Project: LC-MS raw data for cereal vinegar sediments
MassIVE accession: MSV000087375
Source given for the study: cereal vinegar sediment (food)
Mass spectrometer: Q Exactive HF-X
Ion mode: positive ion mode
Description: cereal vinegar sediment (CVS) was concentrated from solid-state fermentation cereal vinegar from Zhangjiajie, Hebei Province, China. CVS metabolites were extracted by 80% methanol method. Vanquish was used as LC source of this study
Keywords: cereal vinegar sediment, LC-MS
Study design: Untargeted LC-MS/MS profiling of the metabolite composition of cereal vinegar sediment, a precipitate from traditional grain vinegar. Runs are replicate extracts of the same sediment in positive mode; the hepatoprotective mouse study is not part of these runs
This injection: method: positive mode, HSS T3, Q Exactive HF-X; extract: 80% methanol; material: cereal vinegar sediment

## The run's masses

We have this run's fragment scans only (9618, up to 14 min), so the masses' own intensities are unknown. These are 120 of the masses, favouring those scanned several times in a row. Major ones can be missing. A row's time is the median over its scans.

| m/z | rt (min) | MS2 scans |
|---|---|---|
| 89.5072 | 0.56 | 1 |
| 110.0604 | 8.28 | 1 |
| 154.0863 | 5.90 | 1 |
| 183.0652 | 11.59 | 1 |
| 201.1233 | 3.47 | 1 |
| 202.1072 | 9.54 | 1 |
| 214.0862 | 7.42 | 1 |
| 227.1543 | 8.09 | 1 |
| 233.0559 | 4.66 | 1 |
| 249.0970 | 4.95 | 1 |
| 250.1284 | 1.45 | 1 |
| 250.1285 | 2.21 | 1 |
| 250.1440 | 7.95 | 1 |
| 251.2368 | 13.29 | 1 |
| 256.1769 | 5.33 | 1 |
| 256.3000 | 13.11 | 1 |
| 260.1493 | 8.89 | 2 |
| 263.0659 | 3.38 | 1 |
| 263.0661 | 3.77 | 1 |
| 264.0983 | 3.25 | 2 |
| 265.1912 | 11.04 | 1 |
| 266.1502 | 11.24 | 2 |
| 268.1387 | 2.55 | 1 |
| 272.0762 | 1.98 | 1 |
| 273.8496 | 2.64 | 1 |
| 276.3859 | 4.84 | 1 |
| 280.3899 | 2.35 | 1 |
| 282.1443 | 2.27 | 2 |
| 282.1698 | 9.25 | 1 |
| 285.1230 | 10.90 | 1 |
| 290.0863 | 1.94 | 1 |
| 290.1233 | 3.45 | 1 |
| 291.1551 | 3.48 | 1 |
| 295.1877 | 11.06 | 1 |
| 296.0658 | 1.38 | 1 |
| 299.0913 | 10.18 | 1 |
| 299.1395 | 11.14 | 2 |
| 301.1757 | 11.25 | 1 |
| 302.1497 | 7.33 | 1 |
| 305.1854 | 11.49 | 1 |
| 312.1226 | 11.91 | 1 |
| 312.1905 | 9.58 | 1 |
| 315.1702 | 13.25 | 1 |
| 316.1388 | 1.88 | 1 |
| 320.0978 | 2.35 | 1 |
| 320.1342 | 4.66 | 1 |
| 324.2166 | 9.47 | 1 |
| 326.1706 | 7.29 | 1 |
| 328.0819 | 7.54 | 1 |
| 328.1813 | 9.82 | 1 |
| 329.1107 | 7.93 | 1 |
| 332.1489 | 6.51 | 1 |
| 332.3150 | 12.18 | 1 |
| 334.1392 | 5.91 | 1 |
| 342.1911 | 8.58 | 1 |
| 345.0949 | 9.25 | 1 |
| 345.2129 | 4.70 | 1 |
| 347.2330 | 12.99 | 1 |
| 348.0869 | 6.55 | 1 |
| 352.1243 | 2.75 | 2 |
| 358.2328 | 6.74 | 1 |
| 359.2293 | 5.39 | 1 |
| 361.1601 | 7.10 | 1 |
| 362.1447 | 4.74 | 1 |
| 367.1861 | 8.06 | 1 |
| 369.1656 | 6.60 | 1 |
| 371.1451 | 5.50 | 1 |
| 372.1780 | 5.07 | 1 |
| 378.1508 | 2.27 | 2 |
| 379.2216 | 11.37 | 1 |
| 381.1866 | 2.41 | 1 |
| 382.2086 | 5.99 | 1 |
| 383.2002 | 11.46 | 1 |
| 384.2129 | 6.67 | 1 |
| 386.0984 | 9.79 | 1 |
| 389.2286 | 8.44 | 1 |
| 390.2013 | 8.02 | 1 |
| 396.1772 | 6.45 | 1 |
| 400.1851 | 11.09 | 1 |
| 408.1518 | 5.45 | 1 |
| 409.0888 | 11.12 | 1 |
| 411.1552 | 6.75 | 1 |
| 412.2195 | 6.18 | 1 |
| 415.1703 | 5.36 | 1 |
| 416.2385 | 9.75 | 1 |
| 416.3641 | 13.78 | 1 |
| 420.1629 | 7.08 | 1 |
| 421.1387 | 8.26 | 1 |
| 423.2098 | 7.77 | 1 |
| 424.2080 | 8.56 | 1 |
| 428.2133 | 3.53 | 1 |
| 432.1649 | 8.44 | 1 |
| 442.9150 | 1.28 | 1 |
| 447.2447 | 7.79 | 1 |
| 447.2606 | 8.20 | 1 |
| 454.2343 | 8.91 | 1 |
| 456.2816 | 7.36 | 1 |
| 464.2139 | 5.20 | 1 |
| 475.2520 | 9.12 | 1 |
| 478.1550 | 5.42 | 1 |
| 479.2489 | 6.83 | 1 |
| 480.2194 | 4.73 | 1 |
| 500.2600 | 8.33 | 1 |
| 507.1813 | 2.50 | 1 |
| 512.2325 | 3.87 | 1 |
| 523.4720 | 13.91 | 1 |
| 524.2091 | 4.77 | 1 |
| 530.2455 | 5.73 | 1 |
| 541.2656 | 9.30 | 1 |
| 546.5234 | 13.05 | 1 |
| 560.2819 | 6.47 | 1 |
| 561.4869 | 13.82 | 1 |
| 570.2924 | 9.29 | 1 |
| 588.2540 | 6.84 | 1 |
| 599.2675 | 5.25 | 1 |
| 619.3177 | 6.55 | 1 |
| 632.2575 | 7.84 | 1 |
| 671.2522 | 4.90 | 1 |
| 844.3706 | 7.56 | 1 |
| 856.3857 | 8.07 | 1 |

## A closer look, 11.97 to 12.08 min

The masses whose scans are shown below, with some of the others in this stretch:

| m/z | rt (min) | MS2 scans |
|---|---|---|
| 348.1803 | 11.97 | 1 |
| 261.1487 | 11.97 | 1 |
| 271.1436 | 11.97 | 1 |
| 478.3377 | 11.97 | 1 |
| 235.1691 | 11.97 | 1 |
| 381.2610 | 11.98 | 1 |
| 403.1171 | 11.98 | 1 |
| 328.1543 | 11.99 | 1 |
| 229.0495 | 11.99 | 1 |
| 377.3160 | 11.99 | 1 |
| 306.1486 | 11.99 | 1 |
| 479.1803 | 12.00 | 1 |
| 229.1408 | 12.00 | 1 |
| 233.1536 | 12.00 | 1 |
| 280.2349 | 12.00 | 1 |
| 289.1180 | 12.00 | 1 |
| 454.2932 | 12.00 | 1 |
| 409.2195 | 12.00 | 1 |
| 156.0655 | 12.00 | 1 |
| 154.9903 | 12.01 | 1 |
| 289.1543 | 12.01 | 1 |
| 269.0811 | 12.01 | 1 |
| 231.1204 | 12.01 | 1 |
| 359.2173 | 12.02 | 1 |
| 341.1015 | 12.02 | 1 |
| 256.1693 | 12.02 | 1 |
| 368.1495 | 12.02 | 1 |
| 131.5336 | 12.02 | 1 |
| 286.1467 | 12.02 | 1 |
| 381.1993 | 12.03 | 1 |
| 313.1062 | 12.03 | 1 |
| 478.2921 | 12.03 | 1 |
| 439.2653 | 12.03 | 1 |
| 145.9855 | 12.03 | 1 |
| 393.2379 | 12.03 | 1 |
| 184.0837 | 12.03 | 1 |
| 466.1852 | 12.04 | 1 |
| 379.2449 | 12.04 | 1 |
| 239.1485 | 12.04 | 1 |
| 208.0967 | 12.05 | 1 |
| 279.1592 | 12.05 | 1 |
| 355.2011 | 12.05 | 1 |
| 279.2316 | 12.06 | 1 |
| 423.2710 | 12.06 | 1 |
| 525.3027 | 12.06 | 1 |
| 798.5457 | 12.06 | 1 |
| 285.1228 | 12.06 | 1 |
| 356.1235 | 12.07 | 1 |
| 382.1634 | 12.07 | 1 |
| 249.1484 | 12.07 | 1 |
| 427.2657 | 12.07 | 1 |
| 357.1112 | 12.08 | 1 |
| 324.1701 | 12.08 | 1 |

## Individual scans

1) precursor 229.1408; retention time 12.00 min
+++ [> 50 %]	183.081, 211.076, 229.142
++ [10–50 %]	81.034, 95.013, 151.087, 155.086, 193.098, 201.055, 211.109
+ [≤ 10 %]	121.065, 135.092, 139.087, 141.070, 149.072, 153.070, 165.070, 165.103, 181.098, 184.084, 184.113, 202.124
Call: Unassigned.

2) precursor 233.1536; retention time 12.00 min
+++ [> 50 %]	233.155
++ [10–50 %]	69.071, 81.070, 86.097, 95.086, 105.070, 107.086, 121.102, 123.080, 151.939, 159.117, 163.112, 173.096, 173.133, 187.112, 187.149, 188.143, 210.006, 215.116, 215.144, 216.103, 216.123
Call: Neutral losses: H2O to 215.144, CH2O2 to 187.149, C2H6O to 187.112, C2H4O2 to 173.133. Fragments with one fitting formula: 173.133 C13H17+, 163.112 C11H15O+, 159.117 C12H15+, 121.102 C9H13+, 107.086 C8H11+, 105.070 C8H9+, 95.086 C7H11+, 86.097 C5H12N+, 81.070 C6H9+, 69.071 C5H9+. Often a marker: 86.097 (leucine or isoleucine immonium); isomers are possible.

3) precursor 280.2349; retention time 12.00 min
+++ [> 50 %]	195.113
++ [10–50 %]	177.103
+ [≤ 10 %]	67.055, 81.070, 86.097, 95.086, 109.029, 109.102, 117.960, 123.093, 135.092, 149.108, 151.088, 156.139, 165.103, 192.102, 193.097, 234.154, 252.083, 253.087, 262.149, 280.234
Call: No annotation.

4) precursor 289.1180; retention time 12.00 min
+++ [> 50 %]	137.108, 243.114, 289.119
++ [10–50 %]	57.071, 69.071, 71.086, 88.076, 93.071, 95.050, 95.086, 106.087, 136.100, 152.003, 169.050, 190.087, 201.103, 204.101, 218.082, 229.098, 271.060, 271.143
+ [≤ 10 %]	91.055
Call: C15H17N2O4+ fits the precursor's mass; [M+H]+ of C15H16N2O4. Structure not assigned.
Peak assignments:
  m/z 57.071 C4H9+
  m/z 69.071 C5H9+
  m/z 71.086 C5H11+
  m/z 88.076 C4H10NO+
  m/z 91.055 C7H7+
  m/z 93.071 C7H9+
  m/z 95.050 C6H7O+
  m/z 95.086 C7H11+
  m/z 136.100 C8H12N2+•
  m/z 137.108 C8H13N2+
  m/z 169.050 C8H9O4+
  m/z 190.087 C11H12NO2+
  m/z 201.103 C12H13N2O+
  m/z 218.082 C12H12NO3+
  m/z 229.098 C13H13N2O2+
  m/z 243.114 C14H15N2O2+
  m/z 289.119 C15H17N2O4+ precursor

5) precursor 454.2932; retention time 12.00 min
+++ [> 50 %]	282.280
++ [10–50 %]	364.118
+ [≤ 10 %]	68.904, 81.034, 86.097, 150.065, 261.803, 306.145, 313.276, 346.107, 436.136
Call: [M+H]+ of C21H44NO7P; a weak lead is GPNAE 16:0, CCCCCCCCCCCCCCCC(=O)NCCOP(=O)(O)OCC(O)CO or something close to it. (p = 0.51).
Peak assignments:
  m/z 81.034 C5H5O+
  m/z 86.097 C5H12N+
  m/z 282.280 C18H36NO+
  m/z 313.276 C19H37O3+

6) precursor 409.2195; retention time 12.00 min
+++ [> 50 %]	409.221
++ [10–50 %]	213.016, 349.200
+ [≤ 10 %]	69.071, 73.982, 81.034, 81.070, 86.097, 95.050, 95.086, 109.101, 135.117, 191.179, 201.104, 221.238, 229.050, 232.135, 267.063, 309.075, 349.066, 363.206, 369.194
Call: Neutral losses: C2H4O2 to 349.200. Fragments with one fitting formula: 135.117 C10H15+, 109.101 C8H13+, 95.086 C7H11+, 86.097 C5H12N+, 81.070 C6H9+, 81.034 C5H5O+, 69.071 C5H9+. Often a marker: 86.097 (leucine or isoleucine immonium); isomers are possible.

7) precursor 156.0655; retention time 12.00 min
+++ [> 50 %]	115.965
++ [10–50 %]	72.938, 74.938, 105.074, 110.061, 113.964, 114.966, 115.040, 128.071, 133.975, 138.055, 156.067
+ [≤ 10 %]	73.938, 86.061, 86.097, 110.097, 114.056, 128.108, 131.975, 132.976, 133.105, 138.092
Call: Best ion formula, uncertain: C7H10NO3+. The call may need more than this one scan. Some main peaks are unassigned, so the spectrum may be mixed.

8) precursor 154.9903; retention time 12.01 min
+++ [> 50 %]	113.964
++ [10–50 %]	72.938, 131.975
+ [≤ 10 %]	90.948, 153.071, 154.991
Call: Reads as inorganic or metal-containing ion. (p = 0.80)

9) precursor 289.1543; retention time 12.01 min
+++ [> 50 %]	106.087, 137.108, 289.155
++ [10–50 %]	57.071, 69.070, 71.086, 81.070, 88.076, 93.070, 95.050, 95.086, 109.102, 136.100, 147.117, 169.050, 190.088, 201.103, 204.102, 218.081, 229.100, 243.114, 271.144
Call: Best ion formula, uncertain: C16H21N2O3+. (p = 0.56).
Peak assignments:
  m/z 57.071 C4H9+
  m/z 69.070 C5H9+
  m/z 71.086 C5H11+
  m/z 81.070 C6H9+
  m/z 88.076 C4H10NO+
  m/z 93.070 C7H9+
  m/z 95.050 C6H7O+
  m/z 95.086 C7H11+
  m/z 106.087 C4H12NO2+
  m/z 109.102 C8H13+
  m/z 136.100 C8H12N2+•
  m/z 137.108 C8H13N2+
  m/z 147.117 C11H15+
  m/z 190.088 C11H12NO2+
  m/z 201.103 C12H13N2O+
  m/z 204.102 C12H14NO2+
  m/z 218.081 C12H12NO3+
  m/z 243.114 C14H15N2O2+
  m/z 289.155 C16H21N2O3+ precursor

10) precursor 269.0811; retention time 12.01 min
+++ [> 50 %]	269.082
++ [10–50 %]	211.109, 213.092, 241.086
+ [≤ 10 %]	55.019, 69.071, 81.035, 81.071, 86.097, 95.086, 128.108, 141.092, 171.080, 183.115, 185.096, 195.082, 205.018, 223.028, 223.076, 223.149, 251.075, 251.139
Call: Neutral losses: CO to 241.086, CH2O2 to 223.076, C2H2O3 to 195.082. Fragments with one fitting formula: 141.092 C8H13O2+, 128.108 C7H14NO+, 86.097 C5H12N+, 81.071 C6H9+, 69.071 C5H9+, 55.019 C3H3O+. Often a marker: 86.097 (leucine or isoleucine immonium); isomers are possible.

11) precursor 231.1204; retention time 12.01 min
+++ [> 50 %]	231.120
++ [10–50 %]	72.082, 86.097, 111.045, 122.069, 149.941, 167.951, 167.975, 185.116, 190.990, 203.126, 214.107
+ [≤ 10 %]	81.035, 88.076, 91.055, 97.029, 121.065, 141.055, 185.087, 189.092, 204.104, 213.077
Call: Best ion formula, uncertain: C14H16NO2+. What was isolated is the M+1 isotope of that ion.

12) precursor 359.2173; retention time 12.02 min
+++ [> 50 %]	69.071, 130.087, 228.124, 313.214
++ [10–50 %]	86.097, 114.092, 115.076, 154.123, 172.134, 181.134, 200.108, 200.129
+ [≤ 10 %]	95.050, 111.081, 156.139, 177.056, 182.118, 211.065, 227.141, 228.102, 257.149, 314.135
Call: Ion C17H31N2O6+, likely [M+H]+ of C17H30N2O6; structure open. (p = 0.85).
Peak assignments:
  m/z 69.071 C5H9+
  m/z 86.097 C5H12N+
  m/z 95.050 C6H7O+
  m/z 111.081 C7H11O+
  m/z 114.092 C6H12NO+
  m/z 115.076 C6H11O2+
  m/z 130.087 C6H12NO2+
  m/z 154.123 C9H16NO+
  m/z 156.139 C9H18NO+
  m/z 172.134 C9H18NO2+
  m/z 177.056 C10H9O3+
  m/z 181.134 C10H17N2O+
  m/z 182.118 C10H16NO2+
  m/z 200.129 C10H18NO3+
  m/z 228.102 C14H14NO2+
  m/z 228.124 C11H18NO4+
  m/z 313.214 C16H29N2O4+

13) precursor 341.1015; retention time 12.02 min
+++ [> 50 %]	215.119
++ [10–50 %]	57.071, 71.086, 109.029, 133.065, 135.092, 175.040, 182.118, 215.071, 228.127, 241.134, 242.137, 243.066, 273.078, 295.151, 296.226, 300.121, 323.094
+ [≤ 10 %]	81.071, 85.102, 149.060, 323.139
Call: Best ion formula, uncertain: C19H17O6+. The call may need more than this one scan.

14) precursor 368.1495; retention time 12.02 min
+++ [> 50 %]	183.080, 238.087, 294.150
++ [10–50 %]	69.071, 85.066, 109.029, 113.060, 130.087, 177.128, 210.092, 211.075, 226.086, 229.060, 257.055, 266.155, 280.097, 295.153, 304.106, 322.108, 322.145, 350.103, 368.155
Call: Best ion formula, uncertain: C21H22NO5+. (p = 0.81).
Peak assignments:
  m/z 69.071 C5H9+
  m/z 85.066 C5H9O+
  m/z 109.029 C6H5O2+
  m/z 113.060 C6H9O2+
  m/z 130.087 C6H12NO2+
  m/z 177.128 C12H17O+
  m/z 183.080 C13H11O+
  m/z 210.092 C14H12NO+
  m/z 238.087 C15H12NO2+
  m/z 266.155 C18H20NO+
  m/z 280.097 C17H14NO3+
  m/z 294.150 C19H20NO2+
  m/z 322.108 C19H16NO4+
  m/z 322.145 C20H20NO3+
  m/z 368.155 C21H22NO5+ precursor

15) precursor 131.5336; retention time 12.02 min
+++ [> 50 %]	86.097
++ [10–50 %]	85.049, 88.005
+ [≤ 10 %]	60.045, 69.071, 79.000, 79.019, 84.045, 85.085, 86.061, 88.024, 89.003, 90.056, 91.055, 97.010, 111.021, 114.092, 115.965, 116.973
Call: No confident match or formula.

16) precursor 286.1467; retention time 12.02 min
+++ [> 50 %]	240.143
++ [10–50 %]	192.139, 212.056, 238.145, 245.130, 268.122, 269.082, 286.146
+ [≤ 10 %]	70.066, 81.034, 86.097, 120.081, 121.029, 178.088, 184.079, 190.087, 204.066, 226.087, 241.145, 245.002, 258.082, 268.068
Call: Best ion formula, uncertain: C14H24NO3S+. (p = 0.58).
Peak assignments:
  m/z 81.034 C5H5O+
  m/z 86.097 C5H12N+
  m/z 120.081 C8H10N+
  m/z 190.087 C11H12NO2+
  m/z 192.139 C12H18NO+
  m/z 238.145 C13H20NO3+
  m/z 240.143 C13H22NOS+
  m/z 286.146 C14H24NO3S+ precursor

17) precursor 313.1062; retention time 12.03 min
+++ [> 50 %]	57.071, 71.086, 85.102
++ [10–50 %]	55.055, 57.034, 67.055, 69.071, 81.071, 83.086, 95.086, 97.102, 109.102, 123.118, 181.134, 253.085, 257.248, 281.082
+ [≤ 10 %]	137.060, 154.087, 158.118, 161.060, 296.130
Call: Tentative formulas, best first: C18H17O5+, score 0.60; C10H21N2O7S+, score 0.18. Top candidate: [M+H]+ of C18H16O5. If C18H17O5+: fragments: 281.082 C17H13O4+, 161.060 C10H9O2+, 137.060 C8H9O2+, 95.086 C7H11+, 83.086 C6H11+, 81.071 C6H9+, 69.071 C5H9+, 67.055 C5H7+, 57.071 C4H9+, 57.034 C3H5O+, 55.055 C4H7+. Neutral losses: CH4O to 281.082.

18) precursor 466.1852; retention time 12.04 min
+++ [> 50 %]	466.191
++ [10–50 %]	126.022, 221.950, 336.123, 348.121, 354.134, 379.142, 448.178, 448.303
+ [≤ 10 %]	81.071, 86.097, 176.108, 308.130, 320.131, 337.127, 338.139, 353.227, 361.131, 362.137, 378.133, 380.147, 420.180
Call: Tentative formulas, best first: C18H32N3O9S+, score 0.80. Top candidate: [M+H]+ of C18H31N3O9S. If C18H32N3O9S+: fragment formulas: 448.178 C18H30N3O8S+, 420.180 C17H30N3O7S+, 362.137 C17H20N3O6+, 354.134 C12H24N3O7S+, 348.121 C16H18N3O6+, 338.139 C12H24N3O6S+, 336.123 C12H22N3O6S+, 176.108 C11H14NO+, 126.022 C2H8NO3S+, 86.097 C5H12N+, 81.071 C6H9+.

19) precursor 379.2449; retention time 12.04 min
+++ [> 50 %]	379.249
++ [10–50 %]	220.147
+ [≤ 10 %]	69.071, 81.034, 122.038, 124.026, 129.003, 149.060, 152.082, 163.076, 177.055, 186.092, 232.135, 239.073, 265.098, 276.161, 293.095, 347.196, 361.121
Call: Best ion formula, uncertain: C20H36NaO5+. Another ion of the same compound would help confirm this.

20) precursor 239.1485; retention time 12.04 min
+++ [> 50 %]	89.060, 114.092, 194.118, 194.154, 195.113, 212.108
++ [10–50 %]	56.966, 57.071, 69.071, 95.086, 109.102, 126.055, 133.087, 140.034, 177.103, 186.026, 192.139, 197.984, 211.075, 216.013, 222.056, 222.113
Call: Fragments with one fitting formula: 133.087 C6H13O3+, 114.092 C6H12NO+, 109.102 C8H13+, 95.086 C7H11+, 89.060 C4H9O2+, 69.071 C5H9+, 57.071 C4H9+. Often a marker: 133.087 (polyethylene glycol unit), 89.060 (polyethylene glycol unit); isomers are possible.

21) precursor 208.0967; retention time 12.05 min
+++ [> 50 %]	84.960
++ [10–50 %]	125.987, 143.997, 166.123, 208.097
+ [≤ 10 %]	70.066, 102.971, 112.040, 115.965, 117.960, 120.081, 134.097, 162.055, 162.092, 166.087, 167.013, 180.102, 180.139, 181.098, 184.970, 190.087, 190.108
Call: Best ion formula, uncertain: C11H14NO3+. Another ion of the same compound would help confirm this. Some main peaks are unassigned, so the spectrum may be mixed.

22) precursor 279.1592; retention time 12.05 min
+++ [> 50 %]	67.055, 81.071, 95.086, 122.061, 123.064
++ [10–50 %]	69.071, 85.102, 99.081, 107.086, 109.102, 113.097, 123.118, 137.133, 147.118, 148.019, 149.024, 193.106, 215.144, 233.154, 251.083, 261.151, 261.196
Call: Ion formula C16H23O4+; adduct and structure open. (p = 0.99).
Peak assignments:
  m/z 67.055 C5H7+
  m/z 69.071 C5H9+
  m/z 81.071 C6H9+
  m/z 85.102 C6H13+
  m/z 95.086 C7H11+
  m/z 99.081 C6H11O+
  m/z 107.086 C8H11+
  m/z 109.102 C8H13+
  m/z 113.097 C7H13O+
  m/z 123.118 C9H15+
  m/z 137.133 C10H17+
  m/z 147.118 C11H15+
  m/z 149.024 C8H5O3+
  m/z 215.144 C15H19O+
  m/z 233.154 C15H21O2+
  m/z 261.151 C16H21O3+

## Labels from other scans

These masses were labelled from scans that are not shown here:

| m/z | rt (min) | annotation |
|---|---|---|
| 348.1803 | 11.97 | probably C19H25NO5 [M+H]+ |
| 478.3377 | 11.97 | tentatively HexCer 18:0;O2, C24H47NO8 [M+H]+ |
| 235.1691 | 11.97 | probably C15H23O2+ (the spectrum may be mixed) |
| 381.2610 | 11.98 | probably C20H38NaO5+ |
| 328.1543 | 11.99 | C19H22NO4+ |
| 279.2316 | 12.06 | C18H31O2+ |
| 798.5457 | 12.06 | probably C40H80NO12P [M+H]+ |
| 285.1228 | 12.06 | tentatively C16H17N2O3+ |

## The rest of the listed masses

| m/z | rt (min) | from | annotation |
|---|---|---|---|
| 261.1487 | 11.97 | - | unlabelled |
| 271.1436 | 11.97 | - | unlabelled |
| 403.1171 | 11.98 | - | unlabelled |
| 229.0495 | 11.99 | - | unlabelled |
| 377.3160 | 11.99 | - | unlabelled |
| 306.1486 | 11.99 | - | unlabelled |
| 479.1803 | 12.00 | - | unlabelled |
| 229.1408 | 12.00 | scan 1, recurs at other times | unlabelled (perhaps background, or a peak's tail) |
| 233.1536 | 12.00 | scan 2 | unlabelled |
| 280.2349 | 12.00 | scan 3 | unlabelled |
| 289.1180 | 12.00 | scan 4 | probably C15H16N2O4 [M+H]+ |
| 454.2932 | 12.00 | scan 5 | tentatively GPNAE 16:0 or an isomer, C21H44NO7P [M+H]+ |
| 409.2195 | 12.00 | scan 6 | unlabelled |
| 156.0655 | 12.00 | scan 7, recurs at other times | tentatively C7H10NO3+ (the spectrum may be mixed) (perhaps background, or a peak's tail) |
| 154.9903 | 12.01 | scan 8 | probably an inorganic or metal-containing ion |
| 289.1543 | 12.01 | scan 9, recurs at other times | tentatively C16H21N2O3+ (perhaps background, or a peak's tail) |
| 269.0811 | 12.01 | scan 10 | unlabelled |
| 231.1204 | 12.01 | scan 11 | perhaps an isotope peak of C14H16NO2+ |
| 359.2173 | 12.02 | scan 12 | probably C17H30N2O6 [M+H]+ |
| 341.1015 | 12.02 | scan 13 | tentatively C19H17O6+ |
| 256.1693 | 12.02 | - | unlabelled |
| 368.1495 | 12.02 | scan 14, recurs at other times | tentatively C21H22NO5+ (perhaps background, or a peak's tail) |
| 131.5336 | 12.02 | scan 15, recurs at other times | unlabelled (perhaps background, or a peak's tail) |
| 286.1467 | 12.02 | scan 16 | tentatively C14H24NO3S+ |
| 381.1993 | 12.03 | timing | probably [M+Na]+ of the molecule that gives 359.2173 (C17H30N2O6) |
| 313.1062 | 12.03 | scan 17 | unlabelled |
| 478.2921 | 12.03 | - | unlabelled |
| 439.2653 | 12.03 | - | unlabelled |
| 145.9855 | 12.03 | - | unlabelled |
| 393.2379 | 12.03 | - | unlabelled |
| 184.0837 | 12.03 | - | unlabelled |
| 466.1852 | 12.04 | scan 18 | unlabelled |
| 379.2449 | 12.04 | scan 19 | tentatively C20H36NaO5+ |
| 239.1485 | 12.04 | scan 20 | unlabelled |
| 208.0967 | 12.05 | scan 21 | tentatively C11H14NO3+ (the spectrum may be mixed) |
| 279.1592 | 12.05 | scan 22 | C16H23O4+ |
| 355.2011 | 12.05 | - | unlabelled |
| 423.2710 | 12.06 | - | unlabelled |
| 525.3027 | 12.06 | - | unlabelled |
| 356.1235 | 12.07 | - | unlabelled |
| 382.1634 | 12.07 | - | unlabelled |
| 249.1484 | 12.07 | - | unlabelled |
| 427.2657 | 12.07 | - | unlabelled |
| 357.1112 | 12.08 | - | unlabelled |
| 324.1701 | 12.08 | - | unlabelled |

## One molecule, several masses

- At 12.02 min, 2 masses probably come from one molecule, C17H30N2O6: 359.2173 [M+H]+ and 381.1993 [M+Na]+.